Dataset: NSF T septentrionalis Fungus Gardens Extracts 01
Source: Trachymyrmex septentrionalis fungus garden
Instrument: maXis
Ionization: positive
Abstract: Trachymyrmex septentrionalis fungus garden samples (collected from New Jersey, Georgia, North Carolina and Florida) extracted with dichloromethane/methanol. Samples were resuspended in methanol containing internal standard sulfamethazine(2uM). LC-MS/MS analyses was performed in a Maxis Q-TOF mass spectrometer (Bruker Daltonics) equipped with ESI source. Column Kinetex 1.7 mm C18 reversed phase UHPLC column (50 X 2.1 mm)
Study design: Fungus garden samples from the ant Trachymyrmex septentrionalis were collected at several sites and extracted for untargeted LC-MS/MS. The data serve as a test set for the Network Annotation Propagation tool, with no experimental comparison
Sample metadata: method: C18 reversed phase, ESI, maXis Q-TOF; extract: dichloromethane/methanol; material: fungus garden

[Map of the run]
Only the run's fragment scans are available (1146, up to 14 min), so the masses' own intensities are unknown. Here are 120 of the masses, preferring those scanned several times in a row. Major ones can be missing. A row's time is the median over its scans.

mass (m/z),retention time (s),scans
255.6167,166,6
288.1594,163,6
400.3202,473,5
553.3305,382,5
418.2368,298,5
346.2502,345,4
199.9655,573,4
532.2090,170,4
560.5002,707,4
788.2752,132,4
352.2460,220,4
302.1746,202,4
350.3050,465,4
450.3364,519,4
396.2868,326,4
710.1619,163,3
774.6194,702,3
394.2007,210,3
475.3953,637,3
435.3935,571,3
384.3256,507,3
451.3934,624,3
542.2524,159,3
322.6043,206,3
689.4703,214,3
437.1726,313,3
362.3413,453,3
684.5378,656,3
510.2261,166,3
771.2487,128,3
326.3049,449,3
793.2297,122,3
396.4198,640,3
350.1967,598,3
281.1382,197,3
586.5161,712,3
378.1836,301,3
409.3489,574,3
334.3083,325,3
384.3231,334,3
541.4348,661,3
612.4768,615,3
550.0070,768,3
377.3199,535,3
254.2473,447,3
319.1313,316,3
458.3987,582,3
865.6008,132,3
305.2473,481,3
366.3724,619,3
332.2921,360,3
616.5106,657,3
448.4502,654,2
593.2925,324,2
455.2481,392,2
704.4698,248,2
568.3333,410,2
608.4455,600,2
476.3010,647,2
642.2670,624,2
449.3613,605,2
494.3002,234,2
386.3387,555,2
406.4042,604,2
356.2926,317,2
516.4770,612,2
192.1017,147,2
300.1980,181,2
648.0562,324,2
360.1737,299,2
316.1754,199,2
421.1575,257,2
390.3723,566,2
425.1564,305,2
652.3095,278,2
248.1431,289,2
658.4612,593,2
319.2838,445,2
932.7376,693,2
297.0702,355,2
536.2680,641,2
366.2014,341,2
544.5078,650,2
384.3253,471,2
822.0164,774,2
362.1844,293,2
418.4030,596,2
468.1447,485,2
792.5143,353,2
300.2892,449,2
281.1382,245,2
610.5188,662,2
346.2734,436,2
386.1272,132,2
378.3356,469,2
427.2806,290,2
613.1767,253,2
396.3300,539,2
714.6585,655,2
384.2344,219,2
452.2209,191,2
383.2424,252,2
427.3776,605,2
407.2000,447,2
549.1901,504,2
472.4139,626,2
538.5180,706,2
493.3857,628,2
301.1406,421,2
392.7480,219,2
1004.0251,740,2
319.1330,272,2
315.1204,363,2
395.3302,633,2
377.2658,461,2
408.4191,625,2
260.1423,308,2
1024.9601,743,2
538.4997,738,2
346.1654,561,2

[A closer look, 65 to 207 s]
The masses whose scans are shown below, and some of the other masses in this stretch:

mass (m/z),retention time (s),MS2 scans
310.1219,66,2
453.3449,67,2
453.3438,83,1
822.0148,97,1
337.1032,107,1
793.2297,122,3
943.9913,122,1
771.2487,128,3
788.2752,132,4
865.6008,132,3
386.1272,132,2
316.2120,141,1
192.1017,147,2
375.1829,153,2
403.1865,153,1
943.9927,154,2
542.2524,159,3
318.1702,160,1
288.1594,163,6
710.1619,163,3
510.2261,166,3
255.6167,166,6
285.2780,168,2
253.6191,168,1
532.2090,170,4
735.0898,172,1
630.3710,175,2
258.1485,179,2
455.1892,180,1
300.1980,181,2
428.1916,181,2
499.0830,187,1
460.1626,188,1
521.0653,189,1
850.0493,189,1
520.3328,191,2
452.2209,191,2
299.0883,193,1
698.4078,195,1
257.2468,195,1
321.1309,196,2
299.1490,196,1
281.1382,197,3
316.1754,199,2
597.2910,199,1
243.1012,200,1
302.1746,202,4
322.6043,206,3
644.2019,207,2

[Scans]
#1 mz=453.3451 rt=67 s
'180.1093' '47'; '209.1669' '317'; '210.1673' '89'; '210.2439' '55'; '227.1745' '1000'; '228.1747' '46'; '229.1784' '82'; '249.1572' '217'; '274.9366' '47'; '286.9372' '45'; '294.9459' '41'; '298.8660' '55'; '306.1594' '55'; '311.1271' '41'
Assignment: Tentative composition C24H45N4O4+. This scan alone may not settle the call.

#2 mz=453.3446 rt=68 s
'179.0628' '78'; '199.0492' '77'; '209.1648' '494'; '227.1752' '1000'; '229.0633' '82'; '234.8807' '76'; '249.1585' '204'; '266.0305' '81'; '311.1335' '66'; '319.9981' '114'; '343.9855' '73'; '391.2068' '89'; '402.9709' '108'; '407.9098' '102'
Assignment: Tentative composition C24H45N4O4+. This scan alone may not settle the call.

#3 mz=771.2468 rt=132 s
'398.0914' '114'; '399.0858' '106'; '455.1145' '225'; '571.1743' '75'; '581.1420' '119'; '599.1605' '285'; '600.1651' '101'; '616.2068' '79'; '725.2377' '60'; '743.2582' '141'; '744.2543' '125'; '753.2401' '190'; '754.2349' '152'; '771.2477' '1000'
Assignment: Not annotated.

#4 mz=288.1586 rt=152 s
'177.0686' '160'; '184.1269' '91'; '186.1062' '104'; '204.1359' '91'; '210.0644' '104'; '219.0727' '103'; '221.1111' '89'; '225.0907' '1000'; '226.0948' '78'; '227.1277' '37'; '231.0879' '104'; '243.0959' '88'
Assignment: Tentative composition C17H22NO3+.

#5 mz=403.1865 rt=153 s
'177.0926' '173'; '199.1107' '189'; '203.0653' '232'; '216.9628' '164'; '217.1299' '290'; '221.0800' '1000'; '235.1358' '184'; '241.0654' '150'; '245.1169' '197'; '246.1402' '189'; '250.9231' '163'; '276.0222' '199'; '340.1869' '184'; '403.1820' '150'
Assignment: Tentative composition C21H27N2O6+. This scan alone may not settle the call.

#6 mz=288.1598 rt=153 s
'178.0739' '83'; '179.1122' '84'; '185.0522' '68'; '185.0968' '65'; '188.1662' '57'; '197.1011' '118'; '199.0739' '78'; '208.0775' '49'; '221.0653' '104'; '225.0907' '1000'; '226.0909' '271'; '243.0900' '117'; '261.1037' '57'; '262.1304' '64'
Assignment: Tentative composition C17H22NO3+. This scan alone may not settle the call.

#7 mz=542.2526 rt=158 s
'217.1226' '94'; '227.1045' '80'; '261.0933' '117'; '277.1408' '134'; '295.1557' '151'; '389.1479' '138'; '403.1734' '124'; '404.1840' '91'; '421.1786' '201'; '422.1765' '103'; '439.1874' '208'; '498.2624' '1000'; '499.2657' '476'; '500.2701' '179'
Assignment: Losses from the precursor: CO2 to 498.2624.

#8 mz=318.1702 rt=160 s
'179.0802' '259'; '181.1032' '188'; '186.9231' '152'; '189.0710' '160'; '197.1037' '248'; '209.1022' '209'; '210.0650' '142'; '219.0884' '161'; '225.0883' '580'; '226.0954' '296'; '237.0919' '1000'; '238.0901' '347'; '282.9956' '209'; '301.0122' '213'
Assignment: Tentative composition C18H24NO4+. Some main peaks are unassigned, so the spectrum may be mixed.

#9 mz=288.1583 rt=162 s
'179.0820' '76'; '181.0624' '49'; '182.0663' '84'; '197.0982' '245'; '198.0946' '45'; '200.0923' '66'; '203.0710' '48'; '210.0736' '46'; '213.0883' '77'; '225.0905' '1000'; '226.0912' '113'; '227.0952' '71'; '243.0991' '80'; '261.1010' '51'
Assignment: Tentative composition C17H22NO3+. This scan alone may not settle the call.

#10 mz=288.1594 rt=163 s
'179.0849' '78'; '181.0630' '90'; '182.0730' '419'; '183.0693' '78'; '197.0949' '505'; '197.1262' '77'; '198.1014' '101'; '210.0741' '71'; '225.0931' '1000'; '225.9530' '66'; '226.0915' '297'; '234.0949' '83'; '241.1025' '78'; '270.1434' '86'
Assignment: The ion is C17H22NO3+. This scan alone may not settle the call.

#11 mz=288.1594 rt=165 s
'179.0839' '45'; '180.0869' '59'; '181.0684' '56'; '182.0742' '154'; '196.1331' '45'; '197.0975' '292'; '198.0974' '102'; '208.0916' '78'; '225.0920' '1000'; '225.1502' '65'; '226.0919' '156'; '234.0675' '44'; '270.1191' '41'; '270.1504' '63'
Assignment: The ion is C17H22NO3+. This scan alone may not settle the call.

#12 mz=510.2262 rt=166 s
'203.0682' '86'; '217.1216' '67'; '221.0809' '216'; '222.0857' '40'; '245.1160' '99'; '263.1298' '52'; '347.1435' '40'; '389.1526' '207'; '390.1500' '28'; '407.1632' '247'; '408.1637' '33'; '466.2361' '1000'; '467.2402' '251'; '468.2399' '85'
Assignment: Losses from the precursor: CO2 to 466.2361. Candidate ion formulas, none certain: C24H36N3O7S+, score 0.09.

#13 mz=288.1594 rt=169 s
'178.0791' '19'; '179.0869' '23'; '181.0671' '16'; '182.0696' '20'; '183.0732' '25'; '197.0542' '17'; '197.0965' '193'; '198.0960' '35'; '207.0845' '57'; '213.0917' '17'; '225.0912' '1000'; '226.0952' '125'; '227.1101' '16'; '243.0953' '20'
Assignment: Losses from the precursor: C3H9NO2 to 197.0965. The ion is C17H22NO3+. This scan alone may not settle the call.

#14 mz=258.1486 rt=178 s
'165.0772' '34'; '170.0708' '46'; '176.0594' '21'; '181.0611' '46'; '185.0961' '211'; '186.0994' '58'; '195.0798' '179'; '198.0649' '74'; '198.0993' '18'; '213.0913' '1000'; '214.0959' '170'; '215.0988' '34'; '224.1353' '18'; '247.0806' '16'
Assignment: Losses from the precursor: C2H7N to 213.0913. Candidate ion formulas, none certain: C16H20NO2+, score 0.70. The first would be C16H19NO2 as [M+H]+. Assuming C16H20NO2+: fragment formulas: 213.0913 C14H13O2+, 195.0798 C14H11O+, 185.0961 C13H13O+.

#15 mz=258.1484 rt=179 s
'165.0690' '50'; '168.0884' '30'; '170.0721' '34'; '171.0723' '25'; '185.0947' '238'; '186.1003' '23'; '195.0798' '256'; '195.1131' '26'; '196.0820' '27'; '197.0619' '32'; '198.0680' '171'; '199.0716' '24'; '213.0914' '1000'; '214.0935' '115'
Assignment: Losses from the precursor: C2H7N to 213.0914. Candidate ion formulas, none certain: C16H20NO2+, score 0.91. The first would be C16H19NO2 as [M+H]+. Assuming C16H20NO2+: fragments: 213.0914 C14H13O2+, 195.0798 C14H11O+, 165.0690 C13H9+.

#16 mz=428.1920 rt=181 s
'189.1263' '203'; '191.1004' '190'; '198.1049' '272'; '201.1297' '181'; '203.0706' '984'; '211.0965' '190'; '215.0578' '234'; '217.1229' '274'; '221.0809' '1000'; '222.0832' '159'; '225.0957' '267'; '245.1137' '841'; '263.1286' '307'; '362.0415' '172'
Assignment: Tentative composition C20H30NO9+. This scan alone may not settle the call.

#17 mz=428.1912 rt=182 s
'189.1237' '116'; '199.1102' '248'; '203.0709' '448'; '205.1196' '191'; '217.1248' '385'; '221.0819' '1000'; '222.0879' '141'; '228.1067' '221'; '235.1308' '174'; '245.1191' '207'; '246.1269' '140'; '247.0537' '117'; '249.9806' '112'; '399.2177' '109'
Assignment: Tentative composition C20H30NO9+.

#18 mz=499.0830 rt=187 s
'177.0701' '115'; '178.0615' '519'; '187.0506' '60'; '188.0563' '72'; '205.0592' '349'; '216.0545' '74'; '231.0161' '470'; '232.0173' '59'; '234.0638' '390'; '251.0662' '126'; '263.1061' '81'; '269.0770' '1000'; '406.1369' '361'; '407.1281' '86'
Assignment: Reads as calcium adduct ion (CaC16H24N2O12Na+).

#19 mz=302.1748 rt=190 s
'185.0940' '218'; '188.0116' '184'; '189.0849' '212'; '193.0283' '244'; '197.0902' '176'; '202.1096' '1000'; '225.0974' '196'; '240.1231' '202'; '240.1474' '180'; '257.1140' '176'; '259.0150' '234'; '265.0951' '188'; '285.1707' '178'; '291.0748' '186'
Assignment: Tentative composition C18H24NO3+. Some main peaks are unassigned, so the spectrum may be mixed.

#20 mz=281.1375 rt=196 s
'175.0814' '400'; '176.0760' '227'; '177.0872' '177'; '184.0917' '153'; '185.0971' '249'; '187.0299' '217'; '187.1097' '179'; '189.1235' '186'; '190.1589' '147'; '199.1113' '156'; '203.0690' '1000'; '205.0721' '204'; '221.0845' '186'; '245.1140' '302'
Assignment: The ion is C15H21O5+. Some main peaks are unassigned, so the spectrum may be mixed.

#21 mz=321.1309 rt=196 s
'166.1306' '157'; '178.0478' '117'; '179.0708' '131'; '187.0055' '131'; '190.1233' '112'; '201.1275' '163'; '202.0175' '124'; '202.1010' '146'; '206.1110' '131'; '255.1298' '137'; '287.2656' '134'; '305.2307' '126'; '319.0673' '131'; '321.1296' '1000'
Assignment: The ion is C15H22NaO6+. Another ion of the same compound would help confirm this.

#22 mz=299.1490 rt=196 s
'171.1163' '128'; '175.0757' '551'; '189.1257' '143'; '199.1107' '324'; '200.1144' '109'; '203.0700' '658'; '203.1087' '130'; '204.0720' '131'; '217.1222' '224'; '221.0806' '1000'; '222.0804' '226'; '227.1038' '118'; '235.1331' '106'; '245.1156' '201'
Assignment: Losses from the precursor: CH2O2 + H2O to 235.1331. Assigned ions: 221.0806 C12H13O4+, 203.0700 C12H11O3+. [M+H]+ of C15H22O6; a weak lead is Hydroheptilidic-acid, CC(C)C1CCC2(O)COC(=O)C2C1C=C(CO)C(=O)O or something close to it.
Structure candidates for C15H22O6 [M+H]+, most likely first: 0.36 Hydroheptilidic-acid, CC(C)C1CCC2(O)COC(=O)C2C1C=C(CO)C(=O)O; 0.11 CC(C)C1CCC(O)(CO)C2C(=O)OCC(C(=O)O)=CC12; 0.04 C=C(C(=O)O)C(O)C1C(C(C)C)CCC2(O)COC(=O)C12; 0.49 not listed

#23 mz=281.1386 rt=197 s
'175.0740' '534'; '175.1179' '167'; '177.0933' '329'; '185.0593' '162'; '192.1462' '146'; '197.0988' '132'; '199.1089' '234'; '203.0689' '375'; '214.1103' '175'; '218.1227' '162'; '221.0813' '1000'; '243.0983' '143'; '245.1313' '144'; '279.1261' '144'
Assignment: Assigned ions: 221.0813 C12H13O4+, 185.0593 C12H9O2+. The ion is C15H21O5+. Some main peaks are unassigned, so the spectrum may be mixed.

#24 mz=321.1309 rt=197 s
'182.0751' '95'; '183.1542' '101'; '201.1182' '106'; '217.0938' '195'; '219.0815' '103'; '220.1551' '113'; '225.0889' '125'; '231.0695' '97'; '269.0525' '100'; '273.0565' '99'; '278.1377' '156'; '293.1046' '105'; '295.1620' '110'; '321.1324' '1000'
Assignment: Appears at about the same time as scan 22, and together they fit one molecule, C15H22O6, as [M+H]+ there and [M+Na]+ here. The ion is then C15H22NaO6+.

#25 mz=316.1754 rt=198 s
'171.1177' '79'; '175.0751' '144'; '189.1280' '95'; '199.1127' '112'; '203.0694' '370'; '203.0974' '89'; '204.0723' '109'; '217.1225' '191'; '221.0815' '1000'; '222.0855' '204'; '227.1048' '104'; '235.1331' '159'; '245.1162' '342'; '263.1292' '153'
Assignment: Appears at about the same time as scan 22, and the two masses fit one molecule, C15H22O6, as [M+H]+ there and [M+NH4]+ here. [M+NH4]+ of C15H22O6; a weak lead is Hydroheptilidic-acid, CC(C)C1CCC2(O)COC(=O)C2C1C=C(CO)C(=O)O or something close to it. Likely class: Prenol lipids.
Structure candidates for C15H22O6 [M+NH4]+, most likely first: 0.30 Hydroheptilidic-acid, CC(C)C1CCC2(O)COC(=O)C2C1C=C(CO)C(=O)O; 0.12 CC(C)C1CCC(O)(CO)C2C(=O)OCC(C(=O)O)=CC12; 0.58 not listed

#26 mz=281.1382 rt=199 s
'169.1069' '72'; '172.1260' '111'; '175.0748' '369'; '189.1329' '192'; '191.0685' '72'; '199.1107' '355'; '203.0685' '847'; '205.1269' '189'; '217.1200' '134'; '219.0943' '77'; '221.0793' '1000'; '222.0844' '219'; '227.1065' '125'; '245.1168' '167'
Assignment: Losses from the precursor: 2 H2O to 245.1168, 3 H2O to 227.1065. C15H21O5+; most likely C15H20O5 as [M+H]+. No structure assigned.

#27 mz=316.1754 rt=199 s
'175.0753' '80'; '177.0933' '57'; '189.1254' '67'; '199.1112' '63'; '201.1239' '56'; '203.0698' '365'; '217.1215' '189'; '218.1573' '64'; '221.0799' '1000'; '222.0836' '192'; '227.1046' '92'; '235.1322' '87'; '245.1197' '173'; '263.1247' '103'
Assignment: Elutes with scan 22, and together they fit one molecule, C15H22O6, as [M+H]+ there and [M+NH4]+ here. That would make the ion C15H26NO6+.

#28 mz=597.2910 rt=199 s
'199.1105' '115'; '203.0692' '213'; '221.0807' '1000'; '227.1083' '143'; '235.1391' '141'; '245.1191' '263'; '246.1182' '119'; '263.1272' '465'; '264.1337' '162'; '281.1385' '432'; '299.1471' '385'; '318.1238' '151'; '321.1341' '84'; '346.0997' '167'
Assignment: Appears at about the same time as scan 22, and the two masses fit one molecule, C15H22O6, as [M+H]+ there and [2M+H]+ here. That would make the ion C30H45O12+.

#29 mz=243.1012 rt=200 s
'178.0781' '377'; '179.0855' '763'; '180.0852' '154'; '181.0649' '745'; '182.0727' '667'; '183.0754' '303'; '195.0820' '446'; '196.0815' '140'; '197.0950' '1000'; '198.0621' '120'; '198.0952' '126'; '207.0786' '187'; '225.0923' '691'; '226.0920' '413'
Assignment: C15H15O3+; most likely C15H14O3 as [M+H]+. No structure assigned.

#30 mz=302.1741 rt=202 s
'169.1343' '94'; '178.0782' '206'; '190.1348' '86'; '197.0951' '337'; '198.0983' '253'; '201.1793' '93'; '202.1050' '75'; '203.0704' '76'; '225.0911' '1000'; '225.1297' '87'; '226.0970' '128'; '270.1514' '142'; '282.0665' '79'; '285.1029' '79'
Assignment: Tentative composition C18H24NO3+.

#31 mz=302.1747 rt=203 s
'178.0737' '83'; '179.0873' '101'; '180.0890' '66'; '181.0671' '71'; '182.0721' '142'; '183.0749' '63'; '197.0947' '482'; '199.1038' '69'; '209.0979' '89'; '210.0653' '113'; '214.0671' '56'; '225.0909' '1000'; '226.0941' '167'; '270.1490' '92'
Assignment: Tentative composition C18H24NO3+. This scan alone may not settle the call.

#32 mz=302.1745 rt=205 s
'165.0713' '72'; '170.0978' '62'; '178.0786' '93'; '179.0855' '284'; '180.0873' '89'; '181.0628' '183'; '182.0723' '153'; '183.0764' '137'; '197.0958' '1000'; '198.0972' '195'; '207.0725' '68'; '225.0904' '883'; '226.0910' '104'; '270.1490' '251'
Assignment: Losses from the precursor: CH4O to 270.1490. Tentative composition C18H24NO3+. This scan alone may not settle the call.

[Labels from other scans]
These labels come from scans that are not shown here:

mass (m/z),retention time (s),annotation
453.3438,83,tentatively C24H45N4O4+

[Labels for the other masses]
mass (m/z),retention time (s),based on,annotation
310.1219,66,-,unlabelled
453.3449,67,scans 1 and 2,tentatively C24H45N4O4+
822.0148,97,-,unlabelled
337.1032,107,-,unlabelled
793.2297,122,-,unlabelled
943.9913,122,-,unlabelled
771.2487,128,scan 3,unlabelled
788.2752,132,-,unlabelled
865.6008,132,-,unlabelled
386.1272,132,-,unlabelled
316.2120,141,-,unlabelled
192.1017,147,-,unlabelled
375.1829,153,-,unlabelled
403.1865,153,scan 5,tentatively C21H27N2O6+
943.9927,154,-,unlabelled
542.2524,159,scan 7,unlabelled
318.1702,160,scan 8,tentatively C18H24NO4+ (the spectrum may be mixed)
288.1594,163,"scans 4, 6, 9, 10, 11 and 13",tentatively C17H22NO3+
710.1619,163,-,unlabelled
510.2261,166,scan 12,unlabelled
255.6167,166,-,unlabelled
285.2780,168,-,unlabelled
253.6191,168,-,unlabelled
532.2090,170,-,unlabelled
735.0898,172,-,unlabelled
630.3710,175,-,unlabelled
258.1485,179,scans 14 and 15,unlabelled
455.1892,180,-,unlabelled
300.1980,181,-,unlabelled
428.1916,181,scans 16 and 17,tentatively C20H30NO9+
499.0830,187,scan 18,probably a calcium adduct ion
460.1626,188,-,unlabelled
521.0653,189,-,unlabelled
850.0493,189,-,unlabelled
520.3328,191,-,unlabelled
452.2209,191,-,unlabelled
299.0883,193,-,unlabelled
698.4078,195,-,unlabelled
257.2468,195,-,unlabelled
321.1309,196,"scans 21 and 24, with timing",probably [M+Na]+ of the molecule that gives 299.1490 (tentatively Hydroheptilidic-acid or an isomer)
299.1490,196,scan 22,"tentatively Hydroheptilidic-acid or an isomer, C15H22O6 [M+H]+"
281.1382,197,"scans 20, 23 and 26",probably C15H20O5 [M+H]+
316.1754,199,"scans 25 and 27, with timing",probably [M+NH4]+ of the molecule that gives 299.1490 (tentatively Hydroheptilidic-acid or an isomer)
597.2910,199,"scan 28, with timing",probably [2M+H]+ of the molecule that gives 299.1490 (tentatively Hydroheptilidic-acid or an isomer)
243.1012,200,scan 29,probably C15H14O3 [M+H]+
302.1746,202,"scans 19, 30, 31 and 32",tentatively C18H24NO3+ (the spectrum may be mixed)
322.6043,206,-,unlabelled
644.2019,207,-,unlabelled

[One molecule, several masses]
- At 196 s, 4 masses probably come from one molecule, tentatively Hydroheptilidic-acid or an isomer (C15H22O6): 299.1490 [M+H]+, 321.1309 [M+Na]+, 316.1754 [M+NH4]+ and 597.2910 [2M+H]+.